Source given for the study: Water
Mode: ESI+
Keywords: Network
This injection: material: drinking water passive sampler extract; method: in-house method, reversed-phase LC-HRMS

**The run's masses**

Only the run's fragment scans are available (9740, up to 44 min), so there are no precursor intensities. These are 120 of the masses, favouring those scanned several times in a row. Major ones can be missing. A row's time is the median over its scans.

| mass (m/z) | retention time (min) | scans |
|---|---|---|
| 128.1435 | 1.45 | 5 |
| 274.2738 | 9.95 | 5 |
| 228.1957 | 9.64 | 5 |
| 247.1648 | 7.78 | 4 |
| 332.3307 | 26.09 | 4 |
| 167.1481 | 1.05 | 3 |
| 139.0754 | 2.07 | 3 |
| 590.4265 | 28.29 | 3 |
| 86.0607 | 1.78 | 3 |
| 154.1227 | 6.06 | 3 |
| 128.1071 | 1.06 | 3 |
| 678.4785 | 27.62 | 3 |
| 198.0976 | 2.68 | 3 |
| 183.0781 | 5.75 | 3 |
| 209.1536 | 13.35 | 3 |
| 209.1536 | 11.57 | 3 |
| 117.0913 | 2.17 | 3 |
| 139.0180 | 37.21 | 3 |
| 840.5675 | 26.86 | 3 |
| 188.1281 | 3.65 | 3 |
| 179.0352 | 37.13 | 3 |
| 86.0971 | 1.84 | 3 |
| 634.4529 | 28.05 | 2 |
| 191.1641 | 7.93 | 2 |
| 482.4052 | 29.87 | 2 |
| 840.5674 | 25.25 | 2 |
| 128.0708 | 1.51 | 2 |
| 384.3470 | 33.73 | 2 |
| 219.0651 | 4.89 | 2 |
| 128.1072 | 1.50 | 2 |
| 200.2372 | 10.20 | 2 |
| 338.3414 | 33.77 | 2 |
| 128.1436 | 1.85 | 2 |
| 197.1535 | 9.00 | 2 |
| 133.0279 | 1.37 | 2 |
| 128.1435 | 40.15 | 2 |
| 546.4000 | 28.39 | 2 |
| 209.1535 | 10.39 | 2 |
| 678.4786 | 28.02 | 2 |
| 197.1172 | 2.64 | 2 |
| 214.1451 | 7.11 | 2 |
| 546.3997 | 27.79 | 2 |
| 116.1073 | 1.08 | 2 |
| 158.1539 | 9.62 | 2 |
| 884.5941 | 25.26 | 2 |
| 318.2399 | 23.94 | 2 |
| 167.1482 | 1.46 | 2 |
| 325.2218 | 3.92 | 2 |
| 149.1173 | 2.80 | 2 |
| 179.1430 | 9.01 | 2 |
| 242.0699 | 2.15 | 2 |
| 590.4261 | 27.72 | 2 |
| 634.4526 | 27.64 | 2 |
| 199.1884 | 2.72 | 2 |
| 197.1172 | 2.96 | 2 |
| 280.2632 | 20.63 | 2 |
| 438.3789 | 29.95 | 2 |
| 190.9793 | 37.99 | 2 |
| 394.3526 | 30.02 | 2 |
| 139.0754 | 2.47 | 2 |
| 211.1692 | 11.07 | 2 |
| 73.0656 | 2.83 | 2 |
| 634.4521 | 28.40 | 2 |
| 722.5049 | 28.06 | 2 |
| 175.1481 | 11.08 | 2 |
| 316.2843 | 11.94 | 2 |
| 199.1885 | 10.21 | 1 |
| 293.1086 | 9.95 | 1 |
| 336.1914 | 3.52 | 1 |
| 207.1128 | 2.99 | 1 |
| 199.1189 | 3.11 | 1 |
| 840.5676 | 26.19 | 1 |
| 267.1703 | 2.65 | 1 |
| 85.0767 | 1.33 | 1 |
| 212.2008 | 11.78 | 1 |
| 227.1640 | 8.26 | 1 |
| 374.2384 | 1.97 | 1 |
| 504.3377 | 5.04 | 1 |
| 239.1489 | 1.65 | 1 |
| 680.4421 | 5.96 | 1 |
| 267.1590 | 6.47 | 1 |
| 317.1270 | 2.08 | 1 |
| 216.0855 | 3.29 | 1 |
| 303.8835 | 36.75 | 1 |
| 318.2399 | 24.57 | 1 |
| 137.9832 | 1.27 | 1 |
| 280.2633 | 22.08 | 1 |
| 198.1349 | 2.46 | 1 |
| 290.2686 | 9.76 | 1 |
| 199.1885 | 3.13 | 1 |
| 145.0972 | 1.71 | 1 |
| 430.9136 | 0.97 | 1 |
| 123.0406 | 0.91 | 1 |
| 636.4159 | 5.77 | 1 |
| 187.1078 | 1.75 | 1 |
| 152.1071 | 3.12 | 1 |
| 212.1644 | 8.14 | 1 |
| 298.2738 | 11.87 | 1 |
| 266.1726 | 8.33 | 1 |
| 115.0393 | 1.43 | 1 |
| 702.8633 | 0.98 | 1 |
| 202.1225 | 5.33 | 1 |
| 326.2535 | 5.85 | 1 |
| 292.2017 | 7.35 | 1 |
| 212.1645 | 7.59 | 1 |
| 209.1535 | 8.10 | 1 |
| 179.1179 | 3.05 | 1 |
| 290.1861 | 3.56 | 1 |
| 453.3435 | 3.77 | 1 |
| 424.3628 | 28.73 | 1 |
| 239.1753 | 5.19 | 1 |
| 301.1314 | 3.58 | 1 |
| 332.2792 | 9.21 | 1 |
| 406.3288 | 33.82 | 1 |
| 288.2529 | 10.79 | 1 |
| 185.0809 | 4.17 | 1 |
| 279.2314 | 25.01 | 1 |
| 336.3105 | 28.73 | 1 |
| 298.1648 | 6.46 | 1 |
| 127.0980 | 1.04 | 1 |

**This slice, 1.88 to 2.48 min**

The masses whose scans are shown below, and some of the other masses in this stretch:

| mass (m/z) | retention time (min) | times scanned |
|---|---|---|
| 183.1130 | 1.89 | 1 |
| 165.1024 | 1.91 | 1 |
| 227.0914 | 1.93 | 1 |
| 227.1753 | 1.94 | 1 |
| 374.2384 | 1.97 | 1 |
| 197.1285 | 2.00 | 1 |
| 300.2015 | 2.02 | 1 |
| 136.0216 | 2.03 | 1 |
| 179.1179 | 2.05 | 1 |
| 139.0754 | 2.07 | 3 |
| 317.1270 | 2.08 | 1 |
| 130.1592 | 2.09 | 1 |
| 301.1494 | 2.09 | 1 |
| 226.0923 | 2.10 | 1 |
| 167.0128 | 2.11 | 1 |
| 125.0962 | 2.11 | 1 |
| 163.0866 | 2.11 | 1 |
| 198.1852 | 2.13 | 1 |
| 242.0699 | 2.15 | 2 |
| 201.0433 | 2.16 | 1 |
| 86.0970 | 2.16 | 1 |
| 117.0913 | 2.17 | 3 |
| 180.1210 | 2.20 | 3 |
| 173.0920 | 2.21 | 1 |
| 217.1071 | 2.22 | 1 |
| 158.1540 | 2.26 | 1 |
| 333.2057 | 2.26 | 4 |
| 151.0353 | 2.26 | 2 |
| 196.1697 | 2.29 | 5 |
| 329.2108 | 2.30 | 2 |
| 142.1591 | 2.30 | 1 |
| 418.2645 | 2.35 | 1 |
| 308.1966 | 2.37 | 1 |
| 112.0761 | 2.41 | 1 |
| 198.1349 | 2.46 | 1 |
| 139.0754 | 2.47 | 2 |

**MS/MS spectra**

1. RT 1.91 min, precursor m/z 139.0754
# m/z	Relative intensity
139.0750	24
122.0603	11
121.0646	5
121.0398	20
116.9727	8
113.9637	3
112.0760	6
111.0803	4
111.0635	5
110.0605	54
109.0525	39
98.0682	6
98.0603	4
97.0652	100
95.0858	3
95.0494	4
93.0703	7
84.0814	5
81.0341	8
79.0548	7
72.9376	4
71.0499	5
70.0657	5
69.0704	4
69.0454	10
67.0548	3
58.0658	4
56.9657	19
Ion C8H11O2+, likely [M+H]+ of C8H10O2; structure open.

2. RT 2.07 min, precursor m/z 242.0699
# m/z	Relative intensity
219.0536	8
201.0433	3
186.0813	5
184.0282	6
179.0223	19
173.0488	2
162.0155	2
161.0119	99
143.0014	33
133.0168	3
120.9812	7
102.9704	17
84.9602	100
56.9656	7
Likely calcium adduct ion: CaC9H16NO4+. Estimated probability 0.87.

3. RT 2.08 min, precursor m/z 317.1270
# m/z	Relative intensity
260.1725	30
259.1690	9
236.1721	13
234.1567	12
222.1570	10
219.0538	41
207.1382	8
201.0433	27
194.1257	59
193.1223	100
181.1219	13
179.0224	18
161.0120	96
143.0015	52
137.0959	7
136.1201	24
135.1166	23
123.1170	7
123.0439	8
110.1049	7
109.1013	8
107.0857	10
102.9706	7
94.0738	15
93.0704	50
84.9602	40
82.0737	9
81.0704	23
Fragments with one fitting formula: 137.0959 C9H13O+, 135.1166 C10H15+, 123.1170 C9H15+, 123.0439 C7H7O2+, 109.1013 C8H13+, 107.0857 C8H11+, 93.0704 C7H9+.

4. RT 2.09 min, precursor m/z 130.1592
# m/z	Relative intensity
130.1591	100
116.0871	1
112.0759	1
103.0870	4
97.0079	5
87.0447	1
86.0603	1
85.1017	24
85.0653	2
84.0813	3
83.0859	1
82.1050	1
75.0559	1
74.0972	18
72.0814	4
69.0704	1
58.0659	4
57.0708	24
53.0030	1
The ion is C8H20N+. Estimated probability 0.97. Likely class: Organonitrogen compounds.
Assigned peaks:
- 130.1591 precursor
- 85.1017 C6H13+
- 74.0972 C4H12N+
- 72.0814 C4H10N+
- 69.0704 C5H9+
- 58.0659 C3H8N+
- 57.0708 C4H9+

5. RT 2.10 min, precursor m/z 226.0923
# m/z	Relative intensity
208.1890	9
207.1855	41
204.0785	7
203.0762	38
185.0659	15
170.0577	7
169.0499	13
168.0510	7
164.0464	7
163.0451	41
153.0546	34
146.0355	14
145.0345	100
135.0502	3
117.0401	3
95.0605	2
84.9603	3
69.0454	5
Not annotated.

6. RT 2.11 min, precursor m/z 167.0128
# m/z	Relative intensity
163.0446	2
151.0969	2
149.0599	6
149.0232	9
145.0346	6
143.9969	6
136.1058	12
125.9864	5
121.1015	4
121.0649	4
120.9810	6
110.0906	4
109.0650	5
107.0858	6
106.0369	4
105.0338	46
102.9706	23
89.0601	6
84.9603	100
Reads as inorganic or metal-containing ion. A better scan would help confirm this. Estimated probability 0.78.

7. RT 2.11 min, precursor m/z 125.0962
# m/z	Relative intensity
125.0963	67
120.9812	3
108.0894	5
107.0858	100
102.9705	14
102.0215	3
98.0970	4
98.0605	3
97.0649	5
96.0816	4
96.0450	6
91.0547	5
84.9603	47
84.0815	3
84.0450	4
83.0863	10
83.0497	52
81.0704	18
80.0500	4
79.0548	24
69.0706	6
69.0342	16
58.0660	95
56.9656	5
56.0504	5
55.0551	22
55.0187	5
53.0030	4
Ion C8H13O+, likely [M+H]+ of C8H12O; structure open. Estimated probability 0.72.
Assigned peaks:
- 125.0963 precursor
- 107.0858 C8H11+
- 97.0649 C6H9O+
- 91.0547 C7H7+
- 83.0863 C6H11+
- 83.0497 C5H7O+
- 81.0704 C6H9+
- 79.0548 C6H7+
- 69.0706 C5H9+
- 69.0342 C4H5O+
- 55.0551 C4H7+
- 55.0187 C3H3O+
Candidates for C8H12O [M+H]+, with the chance of each:
- 3,6-dimethylcyclohex-3-en-1-one, CC1=CCC(C)C(=O)C1, p=9%
- 4,5-dimethylcyclohex-3-en-1-one, CC1=CCC(=O)CC1C, p=4%
- 3,5-Dimethyl-2-cyclohexen-1-one, CC1=CC(=O)CC(C)C1, p=3%
- none of these, p=84%

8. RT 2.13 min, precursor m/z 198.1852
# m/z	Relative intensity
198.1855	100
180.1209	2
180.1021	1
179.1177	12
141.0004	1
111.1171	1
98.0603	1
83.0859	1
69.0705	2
Tentative composition C12H24NO+.

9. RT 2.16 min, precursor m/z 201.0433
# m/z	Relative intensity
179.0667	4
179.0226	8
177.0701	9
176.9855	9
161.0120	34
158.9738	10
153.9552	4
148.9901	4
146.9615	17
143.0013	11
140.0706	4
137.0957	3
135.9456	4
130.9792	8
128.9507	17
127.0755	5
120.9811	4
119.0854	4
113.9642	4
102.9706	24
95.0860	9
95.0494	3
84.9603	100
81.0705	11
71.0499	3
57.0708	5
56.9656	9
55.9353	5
Likely iron adduct ion: FeC5H13N4O+. Estimated probability 0.91.

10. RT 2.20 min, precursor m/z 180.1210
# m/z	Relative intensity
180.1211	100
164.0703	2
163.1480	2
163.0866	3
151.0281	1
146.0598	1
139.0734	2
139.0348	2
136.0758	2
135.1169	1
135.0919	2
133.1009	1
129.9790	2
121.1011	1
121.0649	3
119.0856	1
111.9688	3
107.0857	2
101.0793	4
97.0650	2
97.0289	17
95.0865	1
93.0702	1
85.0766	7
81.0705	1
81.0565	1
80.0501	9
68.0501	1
Tentative composition C10H15N2O+. What was isolated is the M+1 isotope of that ion.

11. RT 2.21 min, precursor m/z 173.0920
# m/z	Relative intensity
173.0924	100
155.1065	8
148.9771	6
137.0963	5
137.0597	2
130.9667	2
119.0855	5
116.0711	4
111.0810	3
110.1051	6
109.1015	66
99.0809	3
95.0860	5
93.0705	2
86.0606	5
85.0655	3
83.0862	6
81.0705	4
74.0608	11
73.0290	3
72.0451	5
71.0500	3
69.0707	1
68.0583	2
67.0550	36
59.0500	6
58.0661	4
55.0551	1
Tentative composition C7H13N2O3+. This spectrum alone may not be enough to confirm it.

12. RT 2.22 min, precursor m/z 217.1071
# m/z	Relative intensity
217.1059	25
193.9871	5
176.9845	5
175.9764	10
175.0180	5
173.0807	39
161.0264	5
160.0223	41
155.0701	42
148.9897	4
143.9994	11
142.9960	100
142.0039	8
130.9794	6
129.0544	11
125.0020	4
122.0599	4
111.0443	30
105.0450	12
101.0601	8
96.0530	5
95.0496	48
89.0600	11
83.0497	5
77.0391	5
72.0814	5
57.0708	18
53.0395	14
Tentative composition C10H17O5+. Estimated probability 0.52.
Assigned peaks:
- 217.1059 precursor
- 173.0807 C8H13O4+
- 155.0701 C8H11O3+
- 129.0544 C6H9O3+
- 111.0443 C6H7O2+
- 101.0601 C5H9O2+
- 95.0496 C6H7O+
- 89.0600 C4H9O2+
- 83.0497 C5H7O+
- 77.0391 C6H5+
- 57.0708 C4H9+
- 53.0395 C4H5+

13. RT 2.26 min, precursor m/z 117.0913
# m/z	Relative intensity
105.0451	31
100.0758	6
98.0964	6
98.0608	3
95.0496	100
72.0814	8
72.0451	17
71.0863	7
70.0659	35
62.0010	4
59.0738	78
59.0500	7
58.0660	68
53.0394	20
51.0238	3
No annotation.

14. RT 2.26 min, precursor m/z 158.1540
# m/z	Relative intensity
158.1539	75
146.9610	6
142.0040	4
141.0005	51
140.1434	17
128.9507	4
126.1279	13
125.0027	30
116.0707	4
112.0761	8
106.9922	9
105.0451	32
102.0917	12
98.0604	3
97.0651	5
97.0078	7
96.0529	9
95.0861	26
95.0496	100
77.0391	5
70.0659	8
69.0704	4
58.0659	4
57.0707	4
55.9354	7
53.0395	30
Tentative composition C9H20NO+. Much of the strong signal is not assigned to this ion.

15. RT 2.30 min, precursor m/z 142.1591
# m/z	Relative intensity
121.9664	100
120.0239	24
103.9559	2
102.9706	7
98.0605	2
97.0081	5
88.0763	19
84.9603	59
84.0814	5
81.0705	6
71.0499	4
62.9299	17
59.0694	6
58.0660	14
Tentative composition C9H20N+. This spectrum alone may not be enough to confirm it. Much of the strong signal is not assigned to this ion.

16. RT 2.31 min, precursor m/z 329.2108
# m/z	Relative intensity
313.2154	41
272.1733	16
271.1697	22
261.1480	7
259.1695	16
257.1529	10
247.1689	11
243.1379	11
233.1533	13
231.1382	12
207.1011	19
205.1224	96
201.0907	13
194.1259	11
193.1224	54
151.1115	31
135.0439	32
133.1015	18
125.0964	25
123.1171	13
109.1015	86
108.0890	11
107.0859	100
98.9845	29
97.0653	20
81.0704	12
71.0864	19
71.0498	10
Ion C21H29O3+, likely [M+H]+ of C21H28O3; structure open. Estimated probability 0.75.
Assigned peaks:
- 271.1697 C18H23O2+
- 261.1480 C16H21O3+
- 259.1695 C17H23O2+
- 257.1529 C17H21O2+
- 247.1689 C16H23O2+
- 243.1379 C16H19O2+
- 233.1533 C15H21O2+
- 231.1382 C15H19O2+
- 207.1011 C12H15O3+
- 205.1224 C13H17O2+
- 201.0907 C13H13O2+
- 193.1224 C12H17O2+
- 151.1115 C10H15O+
- 135.0439 C8H7O2+
- 133.1015 C10H13+
- 125.0964 C8H13O+
- 123.1171 C9H15+
- 109.1015 C8H13+
- 107.0859 C8H11+
- 97.0653 C6H9O+
- 81.0704 C6H9+
- 71.0864 C5H11+
- 71.0498 C4H7O+

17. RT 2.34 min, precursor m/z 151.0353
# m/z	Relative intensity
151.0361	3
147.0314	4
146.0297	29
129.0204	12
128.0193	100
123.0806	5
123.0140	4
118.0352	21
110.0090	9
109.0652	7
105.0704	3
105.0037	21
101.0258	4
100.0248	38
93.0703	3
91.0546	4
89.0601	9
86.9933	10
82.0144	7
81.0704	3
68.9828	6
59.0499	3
Likely magnesium adduct ion: MgC5H7N2O2+. Estimated probability 0.79.

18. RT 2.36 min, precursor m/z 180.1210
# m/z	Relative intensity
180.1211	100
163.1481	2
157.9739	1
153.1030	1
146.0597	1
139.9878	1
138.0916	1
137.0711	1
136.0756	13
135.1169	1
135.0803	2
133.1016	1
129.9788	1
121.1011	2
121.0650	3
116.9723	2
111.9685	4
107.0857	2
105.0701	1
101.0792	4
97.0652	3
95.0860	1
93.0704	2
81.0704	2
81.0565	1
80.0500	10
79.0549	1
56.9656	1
Not annotated.

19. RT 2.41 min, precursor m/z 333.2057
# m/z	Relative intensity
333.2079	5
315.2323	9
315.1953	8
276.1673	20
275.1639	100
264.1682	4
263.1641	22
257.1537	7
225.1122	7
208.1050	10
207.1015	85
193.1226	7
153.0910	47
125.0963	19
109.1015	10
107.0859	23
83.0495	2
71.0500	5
Tentatively Cannabichromanon, CCCCCc1cc(O)c2c(c1)OC(C)(C)C(CCC(C)=O)C2=O or a related isomer (C20H28O4, [M+H]+). Estimated probability 0.52. Likely class: Benzopyrans.
Assigned peaks:
- 333.2079 precursor
- 315.1953 C20H27O3+
- 275.1639 C17H23O3+
- 263.1641 C16H23O3+
- 257.1537 C17H21O2+
- 225.1122 C12H17O4+
- 207.1015 C12H15O3+
- 193.1226 C12H17O2+
- 153.0910 C9H13O2+
- 125.0963 C8H13O+
- 109.1015 C8H13+
- 107.0859 C8H11+
- 71.0500 C4H7O+
Candidates for C20H28O4 [M+H]+, with the chance of each:
- Cannabichromanon, CCCCCc1cc(O)c2c(c1)OC(C)(C)C(CCC(C)=O)C2=O, p=47%
- none of these, p=53%

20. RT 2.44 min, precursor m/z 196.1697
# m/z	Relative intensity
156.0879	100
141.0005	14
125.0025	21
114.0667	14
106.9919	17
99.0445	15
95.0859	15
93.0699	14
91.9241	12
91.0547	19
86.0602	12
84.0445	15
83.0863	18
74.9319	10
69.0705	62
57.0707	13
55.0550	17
Tentative composition C12H22NO+. A better scan would help confirm this. Much of the strong signal is not assigned to this ion.

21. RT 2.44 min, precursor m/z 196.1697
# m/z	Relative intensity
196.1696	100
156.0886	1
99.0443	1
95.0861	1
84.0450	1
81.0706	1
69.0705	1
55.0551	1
Tentative composition C12H22NO+. Estimated probability 0.83.
Assigned peaks:
- 196.1696 precursor
- 95.0861 C7H11+
- 84.0450 C4H6NO+
- 81.0706 C6H9+
- 69.0705 C5H9+
- 55.0551 C4H7+
Candidates for C12H21NO [M+H]+, with the chance of each:
- 1-azacyclotridec-3-en-2-one, O=C1C=CCCCCCCCCCN1, p=16%
- Cornifronin A, CCCCC(C)C=C(C)C=CC(N)=O, p=5%
- (1,7,7-trimethyl-2-bicyclo[2.2.1]heptanyl) ethanimidate, CC(=N)OC1CC2CCC1(C)C2(C)C, p=4%
- none of these, p=75%

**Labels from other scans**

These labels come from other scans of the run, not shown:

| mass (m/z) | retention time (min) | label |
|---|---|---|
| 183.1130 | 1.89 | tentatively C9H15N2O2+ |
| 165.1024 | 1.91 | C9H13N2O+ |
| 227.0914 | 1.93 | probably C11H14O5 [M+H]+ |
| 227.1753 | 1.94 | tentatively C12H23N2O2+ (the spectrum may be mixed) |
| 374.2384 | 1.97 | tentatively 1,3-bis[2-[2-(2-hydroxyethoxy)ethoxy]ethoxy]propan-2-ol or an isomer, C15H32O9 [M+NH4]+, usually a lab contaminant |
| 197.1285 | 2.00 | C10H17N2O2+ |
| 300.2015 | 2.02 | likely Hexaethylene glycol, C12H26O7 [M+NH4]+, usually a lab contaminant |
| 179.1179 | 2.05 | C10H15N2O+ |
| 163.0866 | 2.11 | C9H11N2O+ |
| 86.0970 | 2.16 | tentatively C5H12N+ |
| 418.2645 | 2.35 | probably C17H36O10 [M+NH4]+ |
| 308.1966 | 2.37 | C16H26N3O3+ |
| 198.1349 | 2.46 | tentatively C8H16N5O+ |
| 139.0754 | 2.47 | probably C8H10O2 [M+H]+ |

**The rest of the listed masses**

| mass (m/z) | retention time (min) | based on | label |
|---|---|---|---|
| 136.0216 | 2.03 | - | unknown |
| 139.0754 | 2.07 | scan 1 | probably C8H10O2 [M+H]+ |
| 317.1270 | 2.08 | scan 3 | unknown |
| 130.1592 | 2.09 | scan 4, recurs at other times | C8H20N+ (perhaps background, or a peak's tail) |
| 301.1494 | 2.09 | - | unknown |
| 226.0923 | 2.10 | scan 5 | unknown |
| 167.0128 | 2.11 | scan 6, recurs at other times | probably an inorganic or metal-containing ion (perhaps background, or a peak's tail) |
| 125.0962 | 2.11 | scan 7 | probably C8H12O [M+H]+ |
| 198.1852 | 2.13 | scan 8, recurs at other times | tentatively C12H24NO+ (perhaps background, or a peak's tail) |
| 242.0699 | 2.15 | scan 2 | probably a calcium adduct ion |
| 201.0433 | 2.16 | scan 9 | probably an iron adduct ion |
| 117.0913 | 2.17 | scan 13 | unknown |
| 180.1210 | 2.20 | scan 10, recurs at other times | perhaps an isotope peak of C10H15N2O+ (perhaps background, or a peak's tail) |
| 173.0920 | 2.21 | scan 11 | tentatively C7H13N2O3+ |
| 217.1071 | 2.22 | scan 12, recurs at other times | tentatively C10H17O5+ (perhaps background, or a peak's tail) |
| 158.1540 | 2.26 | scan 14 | tentatively C9H20NO+ (the spectrum may be mixed) |
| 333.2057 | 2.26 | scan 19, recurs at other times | tentatively Cannabichromanon or an isomer, C20H28O4 [M+H]+ (perhaps background, or a peak's tail) |
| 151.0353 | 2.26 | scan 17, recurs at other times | probably a magnesium adduct ion (perhaps background, or a peak's tail) |
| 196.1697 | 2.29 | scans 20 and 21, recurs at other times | tentatively C12H22NO+ (the spectrum may be mixed) (perhaps background, or a peak's tail) |
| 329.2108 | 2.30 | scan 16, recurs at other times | probably C21H28O3 [M+H]+ (perhaps background, or a peak's tail) |
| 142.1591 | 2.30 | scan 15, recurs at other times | tentatively C9H20N+ (the spectrum may be mixed) (perhaps background, or a peak's tail) |
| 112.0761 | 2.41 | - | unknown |